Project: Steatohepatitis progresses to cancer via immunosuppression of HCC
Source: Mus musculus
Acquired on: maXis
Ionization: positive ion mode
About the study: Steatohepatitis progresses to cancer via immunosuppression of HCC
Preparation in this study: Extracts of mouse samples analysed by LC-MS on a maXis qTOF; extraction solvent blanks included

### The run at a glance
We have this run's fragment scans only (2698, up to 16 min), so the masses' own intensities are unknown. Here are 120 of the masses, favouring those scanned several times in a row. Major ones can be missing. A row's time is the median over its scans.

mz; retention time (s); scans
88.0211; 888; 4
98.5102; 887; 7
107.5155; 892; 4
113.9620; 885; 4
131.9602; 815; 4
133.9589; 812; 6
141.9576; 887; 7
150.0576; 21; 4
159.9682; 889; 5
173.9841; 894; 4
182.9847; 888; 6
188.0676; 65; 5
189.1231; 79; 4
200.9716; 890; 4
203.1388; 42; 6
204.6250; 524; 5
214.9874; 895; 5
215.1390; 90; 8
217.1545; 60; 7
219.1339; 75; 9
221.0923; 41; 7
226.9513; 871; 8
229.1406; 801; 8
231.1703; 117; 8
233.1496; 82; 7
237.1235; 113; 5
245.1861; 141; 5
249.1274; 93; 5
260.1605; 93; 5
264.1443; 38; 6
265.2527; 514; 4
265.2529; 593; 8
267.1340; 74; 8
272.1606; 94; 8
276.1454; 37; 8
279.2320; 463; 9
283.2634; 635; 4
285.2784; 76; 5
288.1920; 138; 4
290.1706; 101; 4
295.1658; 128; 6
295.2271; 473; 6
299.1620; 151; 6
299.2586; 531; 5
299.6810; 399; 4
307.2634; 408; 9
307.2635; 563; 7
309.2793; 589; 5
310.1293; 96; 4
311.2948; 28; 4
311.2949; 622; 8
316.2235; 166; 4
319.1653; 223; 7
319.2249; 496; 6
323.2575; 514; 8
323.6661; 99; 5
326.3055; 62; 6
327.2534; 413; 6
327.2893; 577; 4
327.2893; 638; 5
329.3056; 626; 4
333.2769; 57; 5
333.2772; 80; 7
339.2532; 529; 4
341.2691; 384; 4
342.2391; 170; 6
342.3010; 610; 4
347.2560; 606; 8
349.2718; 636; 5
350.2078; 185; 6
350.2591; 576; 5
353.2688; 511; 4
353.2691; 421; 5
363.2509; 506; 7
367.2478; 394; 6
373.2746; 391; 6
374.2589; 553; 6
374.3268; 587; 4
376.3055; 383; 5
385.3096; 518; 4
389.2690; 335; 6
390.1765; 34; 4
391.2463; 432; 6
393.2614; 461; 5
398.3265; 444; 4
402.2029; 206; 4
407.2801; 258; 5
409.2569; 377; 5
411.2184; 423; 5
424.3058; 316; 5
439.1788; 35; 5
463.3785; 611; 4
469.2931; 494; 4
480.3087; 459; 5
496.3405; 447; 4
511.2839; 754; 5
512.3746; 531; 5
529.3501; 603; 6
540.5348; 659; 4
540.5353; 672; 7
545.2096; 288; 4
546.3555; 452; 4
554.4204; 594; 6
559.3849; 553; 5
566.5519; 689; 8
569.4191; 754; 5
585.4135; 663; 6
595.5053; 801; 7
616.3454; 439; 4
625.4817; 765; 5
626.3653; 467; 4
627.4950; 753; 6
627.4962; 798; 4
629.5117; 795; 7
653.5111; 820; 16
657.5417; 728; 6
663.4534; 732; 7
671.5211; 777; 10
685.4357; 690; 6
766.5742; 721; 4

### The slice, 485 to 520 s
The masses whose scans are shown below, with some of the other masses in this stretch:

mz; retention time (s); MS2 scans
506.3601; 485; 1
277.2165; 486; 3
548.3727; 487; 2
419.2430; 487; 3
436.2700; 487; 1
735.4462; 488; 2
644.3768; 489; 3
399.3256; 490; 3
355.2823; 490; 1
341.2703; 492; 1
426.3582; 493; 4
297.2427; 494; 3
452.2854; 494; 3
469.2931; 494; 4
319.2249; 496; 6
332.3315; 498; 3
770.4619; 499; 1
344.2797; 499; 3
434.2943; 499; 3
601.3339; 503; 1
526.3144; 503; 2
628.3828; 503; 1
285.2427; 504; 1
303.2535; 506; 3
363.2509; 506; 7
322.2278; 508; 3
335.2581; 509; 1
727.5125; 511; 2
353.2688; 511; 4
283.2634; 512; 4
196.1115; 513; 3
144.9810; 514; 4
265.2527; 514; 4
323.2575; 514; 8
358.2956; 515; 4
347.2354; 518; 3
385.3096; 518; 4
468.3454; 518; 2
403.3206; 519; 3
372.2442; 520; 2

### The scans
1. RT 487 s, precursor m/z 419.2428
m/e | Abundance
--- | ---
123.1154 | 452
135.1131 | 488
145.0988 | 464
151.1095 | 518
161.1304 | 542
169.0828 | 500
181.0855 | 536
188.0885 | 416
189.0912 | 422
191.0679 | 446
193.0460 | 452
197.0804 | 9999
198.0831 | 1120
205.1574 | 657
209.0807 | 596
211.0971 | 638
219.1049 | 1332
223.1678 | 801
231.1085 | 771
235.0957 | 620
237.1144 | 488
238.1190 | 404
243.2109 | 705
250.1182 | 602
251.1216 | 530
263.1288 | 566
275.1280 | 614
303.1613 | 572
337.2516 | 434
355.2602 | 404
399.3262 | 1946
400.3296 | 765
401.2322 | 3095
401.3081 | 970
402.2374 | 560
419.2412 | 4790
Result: Composition C24H35O6+; not identified further.
Annotated peaks: 181.0855 = C10H13O3+ | 189.0912 = C12H13O2+ | 197.0804 = C10H13O4+ | 205.1574 = C14H21O+ | 209.0807 = C11H13O4+ | 223.1678 = C14H23O2+ | 235.0957 = C13H15O4+ | 243.2109 = C18H27+ | 275.1280 = C16H19O4+ | 401.2322 = C24H33O5+ (loss of H2O) | 419.2412 = C24H35O6+ (precursor)
Structure candidates for C24H34O6 [M+H]+, most likely first: Mexrenoic acid, COC(=O)C1CC2=CC(=O)CCC2(C)C2CCC3(C)C(CCC3(O)CCC(=O)O)C12 10% | something else 90%

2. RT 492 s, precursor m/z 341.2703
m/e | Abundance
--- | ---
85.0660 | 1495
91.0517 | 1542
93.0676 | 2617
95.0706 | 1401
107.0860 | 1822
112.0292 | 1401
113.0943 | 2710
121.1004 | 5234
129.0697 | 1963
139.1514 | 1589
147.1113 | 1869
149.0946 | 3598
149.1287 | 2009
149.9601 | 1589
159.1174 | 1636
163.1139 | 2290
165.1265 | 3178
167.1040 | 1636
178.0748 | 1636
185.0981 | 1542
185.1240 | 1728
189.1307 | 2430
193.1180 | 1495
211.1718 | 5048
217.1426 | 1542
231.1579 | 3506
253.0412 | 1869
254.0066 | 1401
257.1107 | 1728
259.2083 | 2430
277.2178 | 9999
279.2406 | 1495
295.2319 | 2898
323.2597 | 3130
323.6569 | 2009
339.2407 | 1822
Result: Best ion formula, uncertain: C20H37O4+. This scan alone may not settle the call. Much of the strong signal is not assigned to this ion.

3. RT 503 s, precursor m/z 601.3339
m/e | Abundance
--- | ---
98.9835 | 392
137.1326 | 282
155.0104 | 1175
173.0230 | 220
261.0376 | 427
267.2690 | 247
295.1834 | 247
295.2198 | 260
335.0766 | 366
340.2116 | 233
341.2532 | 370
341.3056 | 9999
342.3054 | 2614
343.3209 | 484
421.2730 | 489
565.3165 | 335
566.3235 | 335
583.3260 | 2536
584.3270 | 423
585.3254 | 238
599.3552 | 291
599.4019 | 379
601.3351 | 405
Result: Composition C27H54O12P+; not identified further. This scan alone may not settle the call.

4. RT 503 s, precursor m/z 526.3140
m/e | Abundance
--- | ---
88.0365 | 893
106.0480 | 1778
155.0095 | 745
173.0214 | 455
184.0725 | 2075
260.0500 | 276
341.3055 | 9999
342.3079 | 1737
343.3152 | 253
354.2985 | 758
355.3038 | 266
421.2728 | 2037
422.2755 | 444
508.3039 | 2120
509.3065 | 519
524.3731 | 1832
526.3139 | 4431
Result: Composition C24H49NO9P+; not identified further. This scan alone may not settle the call.

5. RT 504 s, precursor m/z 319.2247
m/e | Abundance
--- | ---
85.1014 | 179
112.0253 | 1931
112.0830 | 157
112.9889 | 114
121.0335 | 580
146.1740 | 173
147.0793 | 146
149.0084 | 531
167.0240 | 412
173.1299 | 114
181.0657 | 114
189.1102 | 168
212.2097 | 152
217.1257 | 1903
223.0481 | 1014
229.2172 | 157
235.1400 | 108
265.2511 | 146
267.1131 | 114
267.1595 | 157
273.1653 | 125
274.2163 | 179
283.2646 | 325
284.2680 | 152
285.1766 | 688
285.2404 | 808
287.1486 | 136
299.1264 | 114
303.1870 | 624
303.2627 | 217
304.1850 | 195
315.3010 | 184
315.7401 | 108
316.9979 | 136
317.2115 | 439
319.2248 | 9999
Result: Composition C18H32NaO3+; not identified further. This ion alone may not settle the call.

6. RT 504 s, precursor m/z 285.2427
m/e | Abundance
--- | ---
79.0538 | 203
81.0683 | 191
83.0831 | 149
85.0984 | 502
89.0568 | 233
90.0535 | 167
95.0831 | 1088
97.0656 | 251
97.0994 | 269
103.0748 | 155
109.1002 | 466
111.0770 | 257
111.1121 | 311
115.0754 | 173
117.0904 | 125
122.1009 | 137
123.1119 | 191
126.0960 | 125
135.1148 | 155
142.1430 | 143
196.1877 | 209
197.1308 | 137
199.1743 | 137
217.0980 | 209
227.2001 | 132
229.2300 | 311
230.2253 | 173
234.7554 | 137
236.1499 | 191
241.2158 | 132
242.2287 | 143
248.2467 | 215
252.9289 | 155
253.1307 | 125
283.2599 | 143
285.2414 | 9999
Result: Composition C17H33O3+; not identified further.

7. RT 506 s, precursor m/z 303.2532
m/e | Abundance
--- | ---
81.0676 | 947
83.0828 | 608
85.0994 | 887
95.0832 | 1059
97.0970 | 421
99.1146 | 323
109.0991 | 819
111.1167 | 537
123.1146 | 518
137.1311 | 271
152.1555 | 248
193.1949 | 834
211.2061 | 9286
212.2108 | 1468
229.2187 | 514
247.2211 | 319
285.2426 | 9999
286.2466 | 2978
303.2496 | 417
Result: Composition C17H35O4+; not identified further. This scan alone may not settle the call.

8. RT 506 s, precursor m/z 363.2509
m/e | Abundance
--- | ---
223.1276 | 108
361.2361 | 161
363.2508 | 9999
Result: Best ion formula, uncertain: C20H36NaO4+. This scan alone may not settle the call.

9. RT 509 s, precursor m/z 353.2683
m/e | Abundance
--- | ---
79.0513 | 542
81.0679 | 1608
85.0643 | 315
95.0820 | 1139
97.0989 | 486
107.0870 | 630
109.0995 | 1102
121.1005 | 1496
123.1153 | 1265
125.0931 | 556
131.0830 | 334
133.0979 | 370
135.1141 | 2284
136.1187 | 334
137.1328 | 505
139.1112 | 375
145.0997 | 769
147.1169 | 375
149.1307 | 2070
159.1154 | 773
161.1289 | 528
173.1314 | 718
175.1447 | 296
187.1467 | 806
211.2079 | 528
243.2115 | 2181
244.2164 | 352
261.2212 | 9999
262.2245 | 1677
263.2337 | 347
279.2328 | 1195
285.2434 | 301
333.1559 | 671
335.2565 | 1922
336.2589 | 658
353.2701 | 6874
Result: Neutral losses: H2O to 335.2565. Formula candidates: C21H37O4+, score 0.87. If right, neutral C21H36O4, [M+H]+. Assuming C21H37O4+: peaks explained: 335.2565 C21H35O3+, 261.2212 C18H29O+, 187.1467 C14H19+, 173.1314 C13H17+, 159.1154 C12H15+, 145.0997 C11H13+, 137.1328 C10H17+, 121.1005 C9H13+. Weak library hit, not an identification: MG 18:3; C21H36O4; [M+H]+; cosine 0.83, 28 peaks.

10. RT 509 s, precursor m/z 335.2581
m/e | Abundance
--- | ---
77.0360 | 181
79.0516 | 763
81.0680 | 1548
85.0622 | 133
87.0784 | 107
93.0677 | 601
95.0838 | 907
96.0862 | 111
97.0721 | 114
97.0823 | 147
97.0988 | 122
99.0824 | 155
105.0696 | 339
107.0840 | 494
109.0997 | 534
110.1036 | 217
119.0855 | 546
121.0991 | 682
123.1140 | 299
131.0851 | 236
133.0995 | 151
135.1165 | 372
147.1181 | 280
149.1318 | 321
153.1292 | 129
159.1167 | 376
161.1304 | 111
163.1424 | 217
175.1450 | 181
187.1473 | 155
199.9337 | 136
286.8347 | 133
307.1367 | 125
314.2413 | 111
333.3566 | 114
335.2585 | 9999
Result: Composition C21H35O3+; not identified further. This scan alone may not settle the call.

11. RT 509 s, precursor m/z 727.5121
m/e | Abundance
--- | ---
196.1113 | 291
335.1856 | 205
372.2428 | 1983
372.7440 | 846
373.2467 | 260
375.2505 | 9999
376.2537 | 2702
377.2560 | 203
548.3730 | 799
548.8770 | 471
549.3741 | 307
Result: Composition C42H72NaO8+; not identified further.

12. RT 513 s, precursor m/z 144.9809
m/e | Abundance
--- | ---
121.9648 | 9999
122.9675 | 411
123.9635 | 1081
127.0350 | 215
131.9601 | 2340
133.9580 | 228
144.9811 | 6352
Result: Likely inorganic or metal-containing ion.

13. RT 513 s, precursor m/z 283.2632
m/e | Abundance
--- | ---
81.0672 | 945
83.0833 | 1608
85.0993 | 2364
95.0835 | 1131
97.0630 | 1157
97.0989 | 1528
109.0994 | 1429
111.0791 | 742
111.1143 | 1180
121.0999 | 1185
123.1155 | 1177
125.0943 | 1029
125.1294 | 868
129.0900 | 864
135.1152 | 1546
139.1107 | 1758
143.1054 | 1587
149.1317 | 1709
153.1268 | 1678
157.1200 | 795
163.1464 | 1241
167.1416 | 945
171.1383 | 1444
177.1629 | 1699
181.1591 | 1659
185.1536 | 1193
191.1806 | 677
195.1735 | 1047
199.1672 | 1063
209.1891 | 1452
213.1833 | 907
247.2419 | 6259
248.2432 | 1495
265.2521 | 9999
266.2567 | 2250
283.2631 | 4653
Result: C18H35O2+; most likely C18H34O2 as [M+H]+. No structure assigned. Class: Fatty Acyls. This scan alone may not settle the call.
Annotated peaks: 111.0791 = C7H11O+ | 121.0999 = C9H13+ | 123.1155 = C9H15+ | 129.0900 = C7H13O2+ | 139.1107 = C9H15O+ | 143.1054 = C8H15O2+ | 149.1317 = C11H17+ | 153.1268 = C10H17O+ | 167.1416 = C11H19O+ | 171.1383 = C10H19O2+ | 185.1536 = C11H21O2+ (loss of C7H14) | 195.1735 = C13H23O+ (loss of C5H12O) | 209.1891 = C14H25O+ (loss of C4H10O) | 213.1833 = C13H25O2+ (loss of C5H10) | 247.2419 = C18H31+ (loss of 2 H2O) | 265.2521 = C18H33O+ (loss of H2O) | 283.2631 = C18H35O2+ (precursor)

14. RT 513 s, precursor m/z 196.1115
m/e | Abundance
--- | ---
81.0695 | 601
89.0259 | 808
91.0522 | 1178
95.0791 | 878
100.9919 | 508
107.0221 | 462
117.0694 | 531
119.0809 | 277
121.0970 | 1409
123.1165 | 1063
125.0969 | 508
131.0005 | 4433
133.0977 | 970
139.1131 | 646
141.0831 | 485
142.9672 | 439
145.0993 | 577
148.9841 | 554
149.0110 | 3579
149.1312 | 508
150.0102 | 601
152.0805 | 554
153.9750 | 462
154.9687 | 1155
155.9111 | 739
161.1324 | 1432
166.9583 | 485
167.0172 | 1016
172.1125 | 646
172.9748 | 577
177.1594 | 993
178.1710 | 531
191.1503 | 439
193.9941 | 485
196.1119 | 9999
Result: Best ion formula, uncertain: C14H14N+. Possibly formed in the source. Much of the strong signal is not assigned to this ion.

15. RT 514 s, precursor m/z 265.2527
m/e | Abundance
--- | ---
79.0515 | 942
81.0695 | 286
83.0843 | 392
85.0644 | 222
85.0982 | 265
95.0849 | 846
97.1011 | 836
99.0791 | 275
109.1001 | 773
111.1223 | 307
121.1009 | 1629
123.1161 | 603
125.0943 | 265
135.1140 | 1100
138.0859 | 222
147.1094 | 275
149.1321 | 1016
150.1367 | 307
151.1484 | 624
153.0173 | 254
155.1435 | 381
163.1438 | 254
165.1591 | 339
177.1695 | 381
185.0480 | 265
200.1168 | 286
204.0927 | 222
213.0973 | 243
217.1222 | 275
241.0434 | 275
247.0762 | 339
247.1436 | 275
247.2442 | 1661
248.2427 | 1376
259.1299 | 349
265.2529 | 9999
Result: Comes out with scan 13, and the two masses fit one molecule, C18H34O2, as [M+H]+ there and [M+H-H2O]+ here. So this ion is probably C18H33O+.

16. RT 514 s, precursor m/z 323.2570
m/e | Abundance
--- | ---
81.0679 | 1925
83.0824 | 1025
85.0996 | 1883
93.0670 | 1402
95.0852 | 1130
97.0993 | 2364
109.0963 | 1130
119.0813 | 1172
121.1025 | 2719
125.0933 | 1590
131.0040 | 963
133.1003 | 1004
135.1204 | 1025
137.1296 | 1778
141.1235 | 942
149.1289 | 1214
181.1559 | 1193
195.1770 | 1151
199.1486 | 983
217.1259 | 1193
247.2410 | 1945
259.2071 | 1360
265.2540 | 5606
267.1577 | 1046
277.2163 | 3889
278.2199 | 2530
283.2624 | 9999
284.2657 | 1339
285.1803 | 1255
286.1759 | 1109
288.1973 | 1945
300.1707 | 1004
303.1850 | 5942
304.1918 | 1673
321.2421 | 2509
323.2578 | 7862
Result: Best ion formula, uncertain: C20H35O3+. This scan alone may not settle the call.

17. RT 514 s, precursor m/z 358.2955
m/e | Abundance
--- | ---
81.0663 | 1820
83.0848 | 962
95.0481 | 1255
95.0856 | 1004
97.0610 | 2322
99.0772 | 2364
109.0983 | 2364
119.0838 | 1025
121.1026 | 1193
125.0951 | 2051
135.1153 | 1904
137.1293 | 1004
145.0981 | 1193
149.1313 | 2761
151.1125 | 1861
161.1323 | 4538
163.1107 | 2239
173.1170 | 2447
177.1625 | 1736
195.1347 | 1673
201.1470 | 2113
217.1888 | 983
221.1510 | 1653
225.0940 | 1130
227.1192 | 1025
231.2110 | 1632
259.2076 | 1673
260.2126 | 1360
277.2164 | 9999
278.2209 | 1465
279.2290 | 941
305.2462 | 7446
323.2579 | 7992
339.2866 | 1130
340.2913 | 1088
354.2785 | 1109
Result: C20H40NO4+; most likely C20H36O4 as [M+NH4]+. No structure assigned.
Annotated peaks: 83.0848 = C6H11+ | 95.0481 = C6H7O+ | 95.0856 = C7H11+ | 125.0951 = C8H13O+ | 149.1313 = C11H17+ | 161.1323 = C12H17+ | 163.1107 = C11H15O+ | 173.1170 = C9H17O3+ | 177.1625 = C13H21+ | 201.1470 = C11H21O3+ | 231.2110 = C17H27+ | 260.2126 = C18H28O+• | 277.2164 = C18H29O2+ | 305.2462 = C20H33O2+ (loss of 2 H2O + NH3) | 323.2579 = C20H35O3+ (loss of H2O + NH3)

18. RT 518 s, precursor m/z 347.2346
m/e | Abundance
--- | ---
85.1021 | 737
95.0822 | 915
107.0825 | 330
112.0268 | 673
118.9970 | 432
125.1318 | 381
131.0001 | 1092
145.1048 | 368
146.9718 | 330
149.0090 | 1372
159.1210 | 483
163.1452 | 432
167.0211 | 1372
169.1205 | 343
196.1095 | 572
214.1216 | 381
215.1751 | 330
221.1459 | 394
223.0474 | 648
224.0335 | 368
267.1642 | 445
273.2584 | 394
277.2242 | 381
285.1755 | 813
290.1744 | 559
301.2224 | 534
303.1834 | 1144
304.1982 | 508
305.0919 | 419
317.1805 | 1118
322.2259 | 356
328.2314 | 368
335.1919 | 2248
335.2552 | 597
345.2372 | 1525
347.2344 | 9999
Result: Best ion formula, uncertain: C18H36O4P+. Possibly formed in the source.

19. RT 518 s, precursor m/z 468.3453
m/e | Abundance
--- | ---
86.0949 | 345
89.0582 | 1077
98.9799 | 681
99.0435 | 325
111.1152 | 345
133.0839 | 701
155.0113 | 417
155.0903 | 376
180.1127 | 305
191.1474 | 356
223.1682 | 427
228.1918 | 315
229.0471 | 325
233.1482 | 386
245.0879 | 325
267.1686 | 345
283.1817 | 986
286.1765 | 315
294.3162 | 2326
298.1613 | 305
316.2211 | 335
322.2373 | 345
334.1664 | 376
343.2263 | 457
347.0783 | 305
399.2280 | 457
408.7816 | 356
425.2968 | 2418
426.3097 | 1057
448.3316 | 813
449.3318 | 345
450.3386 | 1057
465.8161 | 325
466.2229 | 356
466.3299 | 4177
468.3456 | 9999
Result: Best ion formula, uncertain: C23H51NO6P+.

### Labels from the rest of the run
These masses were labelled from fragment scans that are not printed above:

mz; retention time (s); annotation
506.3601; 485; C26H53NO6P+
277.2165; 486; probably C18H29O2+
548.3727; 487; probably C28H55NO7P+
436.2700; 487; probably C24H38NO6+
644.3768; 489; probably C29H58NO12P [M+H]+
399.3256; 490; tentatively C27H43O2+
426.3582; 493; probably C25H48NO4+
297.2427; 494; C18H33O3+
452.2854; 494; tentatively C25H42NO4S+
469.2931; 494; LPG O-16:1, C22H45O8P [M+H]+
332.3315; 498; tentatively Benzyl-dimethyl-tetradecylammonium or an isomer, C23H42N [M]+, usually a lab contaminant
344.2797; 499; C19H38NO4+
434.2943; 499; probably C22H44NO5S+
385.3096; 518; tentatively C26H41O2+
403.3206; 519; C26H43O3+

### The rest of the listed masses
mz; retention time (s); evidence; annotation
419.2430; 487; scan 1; C24H35O6+
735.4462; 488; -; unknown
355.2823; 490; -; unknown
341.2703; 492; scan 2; tentatively C20H37O4+ (the spectrum may be mixed)
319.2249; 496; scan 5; probably C18H32NaO3+
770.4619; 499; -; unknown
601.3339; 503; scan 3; probably C27H54O12P+
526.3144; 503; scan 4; probably C24H49NO9P+
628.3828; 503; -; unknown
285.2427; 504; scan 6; probably C17H33O3+
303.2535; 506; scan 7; probably C17H35O4+
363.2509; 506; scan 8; tentatively C20H36NaO4+
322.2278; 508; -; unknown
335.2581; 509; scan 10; probably C21H35O3+
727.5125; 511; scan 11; C42H72NaO8+
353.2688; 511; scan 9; unknown
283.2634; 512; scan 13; probably C18H34O2 [M+H]+
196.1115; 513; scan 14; tentatively C14H14N+ (the spectrum may be mixed)
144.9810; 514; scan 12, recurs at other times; probably an inorganic or metal-containing ion (perhaps background, or a peak's tail)
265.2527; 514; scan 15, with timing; probably [M+H-H2O]+ of the molecule that gives 283.2634 (C18H34O2)
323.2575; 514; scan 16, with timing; probably [M+H-H2O]+ of the molecule that gives 358.2956 (C20H36O4)
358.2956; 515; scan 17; probably C20H36O4 [M+NH4]+
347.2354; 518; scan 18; tentatively C18H36O4P+
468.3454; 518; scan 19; tentatively C23H51NO6P+
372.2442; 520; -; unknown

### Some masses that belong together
- At 512 s, 2 masses probably come from one molecule, C18H34O2: 283.2634 [M+H]+ and 265.2527 [M+H-H2O]+.
- At 515 s, 2 masses probably come from one molecule, C20H36O4: 358.2956 [M+NH4]+ and 323.2575 [M+H-H2O]+.